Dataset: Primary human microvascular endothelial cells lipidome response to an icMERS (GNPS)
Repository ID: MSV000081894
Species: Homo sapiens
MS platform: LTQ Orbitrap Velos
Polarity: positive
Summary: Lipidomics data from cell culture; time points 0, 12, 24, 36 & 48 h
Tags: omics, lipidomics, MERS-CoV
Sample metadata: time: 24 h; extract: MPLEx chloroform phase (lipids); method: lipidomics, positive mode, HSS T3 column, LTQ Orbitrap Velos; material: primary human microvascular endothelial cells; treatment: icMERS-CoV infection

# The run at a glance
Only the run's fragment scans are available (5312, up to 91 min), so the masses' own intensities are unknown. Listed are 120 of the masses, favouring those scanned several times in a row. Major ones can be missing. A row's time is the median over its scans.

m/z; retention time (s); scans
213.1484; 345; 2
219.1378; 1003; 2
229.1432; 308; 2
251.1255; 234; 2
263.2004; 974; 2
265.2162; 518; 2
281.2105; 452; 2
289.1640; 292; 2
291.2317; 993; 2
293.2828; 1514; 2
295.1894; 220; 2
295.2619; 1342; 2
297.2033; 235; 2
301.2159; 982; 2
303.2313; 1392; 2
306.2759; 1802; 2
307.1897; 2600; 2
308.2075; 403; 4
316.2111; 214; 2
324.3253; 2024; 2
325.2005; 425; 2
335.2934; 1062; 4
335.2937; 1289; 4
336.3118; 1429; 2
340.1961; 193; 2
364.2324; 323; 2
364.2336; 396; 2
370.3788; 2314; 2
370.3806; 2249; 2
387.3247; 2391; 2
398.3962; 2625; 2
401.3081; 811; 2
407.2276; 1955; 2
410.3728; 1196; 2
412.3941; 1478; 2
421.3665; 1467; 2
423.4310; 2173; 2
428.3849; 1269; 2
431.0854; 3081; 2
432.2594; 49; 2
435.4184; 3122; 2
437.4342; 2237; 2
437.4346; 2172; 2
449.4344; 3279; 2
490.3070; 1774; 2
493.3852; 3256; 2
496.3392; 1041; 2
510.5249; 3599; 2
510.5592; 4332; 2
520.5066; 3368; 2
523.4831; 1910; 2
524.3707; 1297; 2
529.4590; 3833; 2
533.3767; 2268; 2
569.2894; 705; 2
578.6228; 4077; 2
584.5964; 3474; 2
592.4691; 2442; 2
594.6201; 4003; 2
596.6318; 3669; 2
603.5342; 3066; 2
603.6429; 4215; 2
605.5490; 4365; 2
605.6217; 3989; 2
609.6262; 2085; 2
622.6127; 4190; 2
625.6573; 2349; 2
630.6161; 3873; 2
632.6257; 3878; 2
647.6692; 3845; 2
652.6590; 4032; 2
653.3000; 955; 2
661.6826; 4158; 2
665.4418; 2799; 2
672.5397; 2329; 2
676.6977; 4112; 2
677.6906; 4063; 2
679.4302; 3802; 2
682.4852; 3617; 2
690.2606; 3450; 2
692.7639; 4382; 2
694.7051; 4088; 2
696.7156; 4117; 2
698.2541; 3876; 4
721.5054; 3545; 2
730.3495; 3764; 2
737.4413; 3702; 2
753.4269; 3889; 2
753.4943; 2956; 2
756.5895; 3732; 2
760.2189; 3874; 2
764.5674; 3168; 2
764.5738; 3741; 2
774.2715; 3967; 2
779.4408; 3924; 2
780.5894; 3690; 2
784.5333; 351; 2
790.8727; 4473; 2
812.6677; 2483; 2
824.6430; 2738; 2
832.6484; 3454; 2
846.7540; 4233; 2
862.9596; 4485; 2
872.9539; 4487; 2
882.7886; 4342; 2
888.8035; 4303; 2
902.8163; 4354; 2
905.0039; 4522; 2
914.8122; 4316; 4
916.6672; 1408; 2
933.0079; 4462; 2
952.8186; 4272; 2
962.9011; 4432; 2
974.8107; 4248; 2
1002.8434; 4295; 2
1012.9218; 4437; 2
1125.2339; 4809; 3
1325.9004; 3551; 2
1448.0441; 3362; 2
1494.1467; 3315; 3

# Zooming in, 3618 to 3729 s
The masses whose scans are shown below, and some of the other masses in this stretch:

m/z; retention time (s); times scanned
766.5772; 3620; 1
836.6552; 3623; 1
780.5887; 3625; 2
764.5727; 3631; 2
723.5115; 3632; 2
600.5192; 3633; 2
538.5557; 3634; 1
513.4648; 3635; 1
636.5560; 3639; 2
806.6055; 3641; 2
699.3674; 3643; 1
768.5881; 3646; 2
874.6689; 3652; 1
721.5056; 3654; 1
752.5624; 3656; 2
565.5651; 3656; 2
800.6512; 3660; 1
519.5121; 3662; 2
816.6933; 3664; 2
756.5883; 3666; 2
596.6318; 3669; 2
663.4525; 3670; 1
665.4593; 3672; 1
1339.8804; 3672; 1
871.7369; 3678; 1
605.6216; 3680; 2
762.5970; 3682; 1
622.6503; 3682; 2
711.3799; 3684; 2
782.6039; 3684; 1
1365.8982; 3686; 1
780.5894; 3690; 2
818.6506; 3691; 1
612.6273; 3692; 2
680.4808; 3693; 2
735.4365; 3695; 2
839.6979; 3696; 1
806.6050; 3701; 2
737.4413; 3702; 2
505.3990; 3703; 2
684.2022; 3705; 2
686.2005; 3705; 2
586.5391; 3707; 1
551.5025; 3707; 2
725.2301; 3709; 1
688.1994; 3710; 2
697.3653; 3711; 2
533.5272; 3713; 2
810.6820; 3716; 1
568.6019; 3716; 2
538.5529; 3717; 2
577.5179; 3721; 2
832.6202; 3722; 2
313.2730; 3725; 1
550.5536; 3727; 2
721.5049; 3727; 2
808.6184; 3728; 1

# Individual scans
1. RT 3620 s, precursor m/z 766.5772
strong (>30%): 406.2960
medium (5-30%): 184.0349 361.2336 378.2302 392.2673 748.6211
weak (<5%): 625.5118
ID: A weak lead: PC 36:3, C44H82NO8P, [M+H-H2O]+. This scan alone may not settle the call.
Fragment ions: 406.2960 C24H40NO4+

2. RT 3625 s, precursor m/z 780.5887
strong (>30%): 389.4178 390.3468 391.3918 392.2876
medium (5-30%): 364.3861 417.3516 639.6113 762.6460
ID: Ion formula C45H83NO7P+; adduct and structure open.

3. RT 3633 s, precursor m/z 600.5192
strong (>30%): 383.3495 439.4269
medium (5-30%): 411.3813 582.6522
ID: Ion formula C35H70NO6+; adduct and structure open. This scan alone may not settle the call.

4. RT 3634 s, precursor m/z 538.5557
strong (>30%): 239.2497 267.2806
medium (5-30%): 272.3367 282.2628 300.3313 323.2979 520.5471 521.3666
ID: Best ion formula, uncertain: C35H72NO2+. This scan alone may not settle the call. Much of the strong signal is not assigned to this ion.

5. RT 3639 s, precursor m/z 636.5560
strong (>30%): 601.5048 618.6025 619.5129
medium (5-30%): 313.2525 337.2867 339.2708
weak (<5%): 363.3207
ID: Best ion formula, uncertain: C39H74NO5+.

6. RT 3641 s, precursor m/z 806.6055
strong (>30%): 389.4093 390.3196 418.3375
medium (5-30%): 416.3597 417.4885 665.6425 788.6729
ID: Best ion formula, uncertain: C47H85NO7P+.

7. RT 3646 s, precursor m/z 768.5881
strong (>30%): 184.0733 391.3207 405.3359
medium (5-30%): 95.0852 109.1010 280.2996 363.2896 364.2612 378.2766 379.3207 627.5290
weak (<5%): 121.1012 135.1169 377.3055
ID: Best ion formula, uncertain: C44H83NO7P+. Likely class: Glycerophospholipids.
Fragment ions: 95.0852 C7H11+; 109.1010 C8H13+; 121.1012 C9H13+; 135.1169 C10H15+; 184.0733 C5H15NO4P+; 280.2996 C19H38N+; 363.2896 C23H39O3+; 364.2612 C18H39NO4P+; 377.3055 C24H41O3+; 378.2766 C19H41NO4P+; 379.3207 C24H43O3+; 391.3207 C25H43O3+; 405.3359 C26H45O3+

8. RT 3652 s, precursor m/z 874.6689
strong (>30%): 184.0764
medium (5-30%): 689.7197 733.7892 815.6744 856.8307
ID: A weak lead: PC O-44:7, C52H92NO7P, [M+H]+.
Fragment ions: 184.0764 C12H10NO+

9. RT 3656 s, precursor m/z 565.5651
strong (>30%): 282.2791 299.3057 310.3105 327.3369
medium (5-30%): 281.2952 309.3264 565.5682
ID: Likely N-[2-(hexadecanoylamino)ethyl]octadecanamide, CCCCCCCCCCCCCCCCCC(=O)NCCNC(=O)CCCCCCCCCCCCCCC or a close isomer (C36H72N2O2, [M+H]+). Likely class: Fatty Acyls.
Fragment ions: 281.2952 C18H37N2+; 282.2791 C18H36NO+; 299.3057 C18H39N2O+; 309.3264 C20H41N2+; 310.3105 C20H40NO+; 327.3369 C20H43N2O+; 565.5682 C36H73N2O2+ precursor

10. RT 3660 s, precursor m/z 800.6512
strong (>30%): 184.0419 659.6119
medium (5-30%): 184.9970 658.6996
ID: Best ion formula, uncertain: C46H91NO7P+. This scan alone may not settle the call.

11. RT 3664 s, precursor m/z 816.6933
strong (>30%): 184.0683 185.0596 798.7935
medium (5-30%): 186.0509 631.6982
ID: Best ion formula, uncertain: C46H95N3O6P+.

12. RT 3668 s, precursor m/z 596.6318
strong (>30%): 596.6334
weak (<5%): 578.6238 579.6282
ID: Ion C39H82NO2+, likely [M+H]+ of C39H81NO2; structure open. This scan alone may not settle the call.
Fragment ions: 578.6238 C39H80NO+ loss of H2O; 596.6334 C39H82NO2+ precursor

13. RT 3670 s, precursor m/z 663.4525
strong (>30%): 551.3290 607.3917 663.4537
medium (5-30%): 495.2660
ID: [M+H]+ of C42H63O4P, probably Tris(2,4-di-tert-butylphenyl)phosphate, CC(C)(C)c1ccc(OP(=O)(Oc2ccc(C(C)(C)C)cc2C(C)(C)C)Oc2ccc(C(C)(C)C)cc2C(C)(C)C)c(C(C)(C)C)c1. Likely class: Organic phosphoric acids and derivatives.
Fragment ions: 495.2660 C30H40O4P+; 551.3290 C34H48O4P+; 607.3917 C38H56O4P+ loss of C4H8; 663.4537 C42H64O4P+ precursor
Possible structures for C42H63O4P [M+H]+ (probability): Tris(2,4-di-tert-butylphenyl)phosphate, CC(C)(C)c1ccc(OP(=O)(Oc2ccc(C(C)(C)C)cc2C(C)(C)C)Oc2ccc(C(C)(C)C)cc2C(C)(C)C)c(C(C)(C)C)c1, p=0.78; something else, p=0.22

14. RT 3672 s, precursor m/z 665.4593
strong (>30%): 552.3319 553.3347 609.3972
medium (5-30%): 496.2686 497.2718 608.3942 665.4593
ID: Best ion formula, uncertain: C42H64O4P+. The selected precursor is its M+2 isotope peak.

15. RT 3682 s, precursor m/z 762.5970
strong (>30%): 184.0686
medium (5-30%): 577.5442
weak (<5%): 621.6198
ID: Ion formula C42H85NO8P+; adduct and structure open. Much of the strong signal is not assigned to this ion.

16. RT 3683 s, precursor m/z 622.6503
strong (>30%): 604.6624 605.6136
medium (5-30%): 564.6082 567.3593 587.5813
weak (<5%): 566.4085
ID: Reads as inorganic or metal-containing ion.

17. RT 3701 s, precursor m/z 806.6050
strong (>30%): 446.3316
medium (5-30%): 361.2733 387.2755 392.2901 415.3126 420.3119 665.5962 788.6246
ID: Ion formula C47H85NO7P+; adduct and structure open. Likely class: Glycerophospholipids. This scan alone may not settle the call.
Fragment ions: 361.2733 C23H37O3+; 392.2901 C24H40O4+•; 420.3119 C25H42NO4+

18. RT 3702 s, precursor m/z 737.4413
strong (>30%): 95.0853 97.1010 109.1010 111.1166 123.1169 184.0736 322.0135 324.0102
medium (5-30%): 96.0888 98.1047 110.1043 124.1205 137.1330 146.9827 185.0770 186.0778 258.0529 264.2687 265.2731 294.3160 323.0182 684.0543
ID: Fragments with one fitting formula: 137.1330 C10H17+, 123.1169 C9H15+, 111.1166 C8H15+, 109.1010 C8H13+, 97.1010 C7H13+, 95.0853 C7H11+.

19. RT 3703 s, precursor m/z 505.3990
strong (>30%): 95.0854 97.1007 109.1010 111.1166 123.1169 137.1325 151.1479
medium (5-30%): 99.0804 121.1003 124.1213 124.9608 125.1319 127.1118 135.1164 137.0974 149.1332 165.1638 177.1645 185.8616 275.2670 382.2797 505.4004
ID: Fragments with one fitting formula: 165.1638 C12H21+, 151.1479 C11H19+, 137.1325 C10H17+, 135.1164 C10H15+, 127.1118 C8H15O+, 125.1319 C9H17+, 123.1169 C9H15+, 121.1003 C9H13+, 111.1166 C8H15+, 109.1010 C8H13+, 99.0804 C6H11O+, 97.1007 C7H13+, 95.0854 C7H11+.

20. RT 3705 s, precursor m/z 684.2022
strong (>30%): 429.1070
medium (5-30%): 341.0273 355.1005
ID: Reads as siloxane background ion. This scan alone may not settle the call.

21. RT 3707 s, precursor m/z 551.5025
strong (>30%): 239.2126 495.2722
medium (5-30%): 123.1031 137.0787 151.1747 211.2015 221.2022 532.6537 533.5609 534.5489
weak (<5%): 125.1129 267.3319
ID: Ion formula C35H67O4+; adduct and structure open. This scan alone may not settle the call.

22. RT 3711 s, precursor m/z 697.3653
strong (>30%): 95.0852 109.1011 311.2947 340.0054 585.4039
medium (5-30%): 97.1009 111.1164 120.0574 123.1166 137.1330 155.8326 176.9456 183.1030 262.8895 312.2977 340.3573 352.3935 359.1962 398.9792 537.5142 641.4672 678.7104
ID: Fragments with one fitting formula: 137.1330 C10H17+, 123.1166 C9H15+, 111.1164 C8H15+, 109.1011 C8H13+, 97.1009 C7H13+, 95.0852 C7H11+.

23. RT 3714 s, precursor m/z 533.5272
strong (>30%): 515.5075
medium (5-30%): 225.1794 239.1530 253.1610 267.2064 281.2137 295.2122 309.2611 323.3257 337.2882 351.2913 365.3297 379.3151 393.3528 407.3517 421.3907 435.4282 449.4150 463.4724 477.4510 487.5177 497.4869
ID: Ion formula C36H69O2+; adduct and structure open. This scan alone may not settle the call. Much of the strong signal is not assigned to this ion.

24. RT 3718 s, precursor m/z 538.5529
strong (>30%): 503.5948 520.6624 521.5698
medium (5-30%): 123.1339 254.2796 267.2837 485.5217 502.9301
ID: Best ion formula, uncertain: C35H72NO2+. This scan alone may not settle the call. Much of the strong signal is not assigned to this ion.

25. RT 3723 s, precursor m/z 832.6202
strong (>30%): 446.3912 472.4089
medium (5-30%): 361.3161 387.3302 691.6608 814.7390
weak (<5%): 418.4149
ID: Ion formula C49H87NO7P+; adduct and structure open. This scan alone may not settle the call.

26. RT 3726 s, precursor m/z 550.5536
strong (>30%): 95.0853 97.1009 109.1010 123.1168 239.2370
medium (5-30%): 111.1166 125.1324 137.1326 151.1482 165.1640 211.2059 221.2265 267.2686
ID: Best ion formula, uncertain: C36H72NO2+. This ion alone may not settle the call.
Fragment ions: 95.0853 C7H11+; 97.1009 C7H13+; 109.1010 C8H13+; 111.1166 C8H15+; 123.1168 C9H15+; 125.1324 C9H17+; 137.1326 C10H17+; 151.1482 C11H19+; 165.1640 C12H21+; 211.2059 C14H27O+; 221.2265 C16H29+; 239.2370 C16H31O+; 267.2686 C18H35O+

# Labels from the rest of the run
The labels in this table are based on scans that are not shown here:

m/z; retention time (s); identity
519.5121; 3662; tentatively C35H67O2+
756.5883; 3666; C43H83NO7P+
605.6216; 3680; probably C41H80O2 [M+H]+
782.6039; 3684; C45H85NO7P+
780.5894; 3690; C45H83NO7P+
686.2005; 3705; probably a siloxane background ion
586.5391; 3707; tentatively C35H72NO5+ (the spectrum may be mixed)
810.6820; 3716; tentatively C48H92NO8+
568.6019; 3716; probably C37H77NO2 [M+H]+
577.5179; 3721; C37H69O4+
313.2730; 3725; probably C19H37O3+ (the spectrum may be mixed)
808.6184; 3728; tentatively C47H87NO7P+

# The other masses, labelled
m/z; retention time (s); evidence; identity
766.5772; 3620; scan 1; tentatively PC 36:3, C44H82NO8P [M+H-H2O]+
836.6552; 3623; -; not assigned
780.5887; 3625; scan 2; probably C45H83NO7P+
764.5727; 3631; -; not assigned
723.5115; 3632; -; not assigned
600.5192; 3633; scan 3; probably C35H70NO6+
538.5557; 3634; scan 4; tentatively C35H72NO2+ (the spectrum may be mixed)
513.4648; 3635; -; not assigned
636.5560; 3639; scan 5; tentatively C39H74NO5+
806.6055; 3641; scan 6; tentatively C47H85NO7P+
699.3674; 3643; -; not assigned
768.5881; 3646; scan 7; tentatively C44H83NO7P+
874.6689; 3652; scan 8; tentatively PC O-44:7, C52H92NO7P [M+H]+
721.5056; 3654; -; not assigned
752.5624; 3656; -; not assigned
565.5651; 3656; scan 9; likely N-[2-(hexadecanoylamino)ethyl]octadecanamide or an isomer, C36H72N2O2 [M+H]+, usually a lab contaminant
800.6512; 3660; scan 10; tentatively C46H91NO7P+
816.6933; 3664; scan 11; tentatively C46H95N3O6P+
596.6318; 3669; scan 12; probably C39H81NO2 [M+H]+
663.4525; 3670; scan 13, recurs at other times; likely Tris(2,4-di-tert-butylphenyl)phosphate, C42H63O4P [M+H]+, usually a lab contaminant (perhaps background, or a peak's tail)
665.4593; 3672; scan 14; perhaps an isotope peak of C42H64O4P+
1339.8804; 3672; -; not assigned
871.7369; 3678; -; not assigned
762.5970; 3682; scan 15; probably C42H85NO8P+ (the spectrum may be mixed)
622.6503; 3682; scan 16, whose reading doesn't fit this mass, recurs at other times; not assigned (perhaps background, or a peak's tail)
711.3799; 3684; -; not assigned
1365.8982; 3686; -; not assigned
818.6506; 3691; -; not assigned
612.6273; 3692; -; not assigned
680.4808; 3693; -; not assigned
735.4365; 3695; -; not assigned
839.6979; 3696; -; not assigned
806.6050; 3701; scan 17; probably C47H85NO7P+
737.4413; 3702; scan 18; not assigned
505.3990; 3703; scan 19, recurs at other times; not assigned (perhaps background, or a peak's tail)
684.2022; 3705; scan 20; probably a siloxane background ion
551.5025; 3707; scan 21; probably C35H67O4+
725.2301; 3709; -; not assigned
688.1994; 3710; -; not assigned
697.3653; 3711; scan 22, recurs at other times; not assigned (perhaps background, or a peak's tail)
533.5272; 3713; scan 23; probably C36H69O2+ (the spectrum may be mixed)
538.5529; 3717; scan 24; tentatively C35H72NO2+ (the spectrum may be mixed)
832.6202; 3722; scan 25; probably C49H87NO7P+
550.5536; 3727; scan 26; tentatively C36H72NO2+
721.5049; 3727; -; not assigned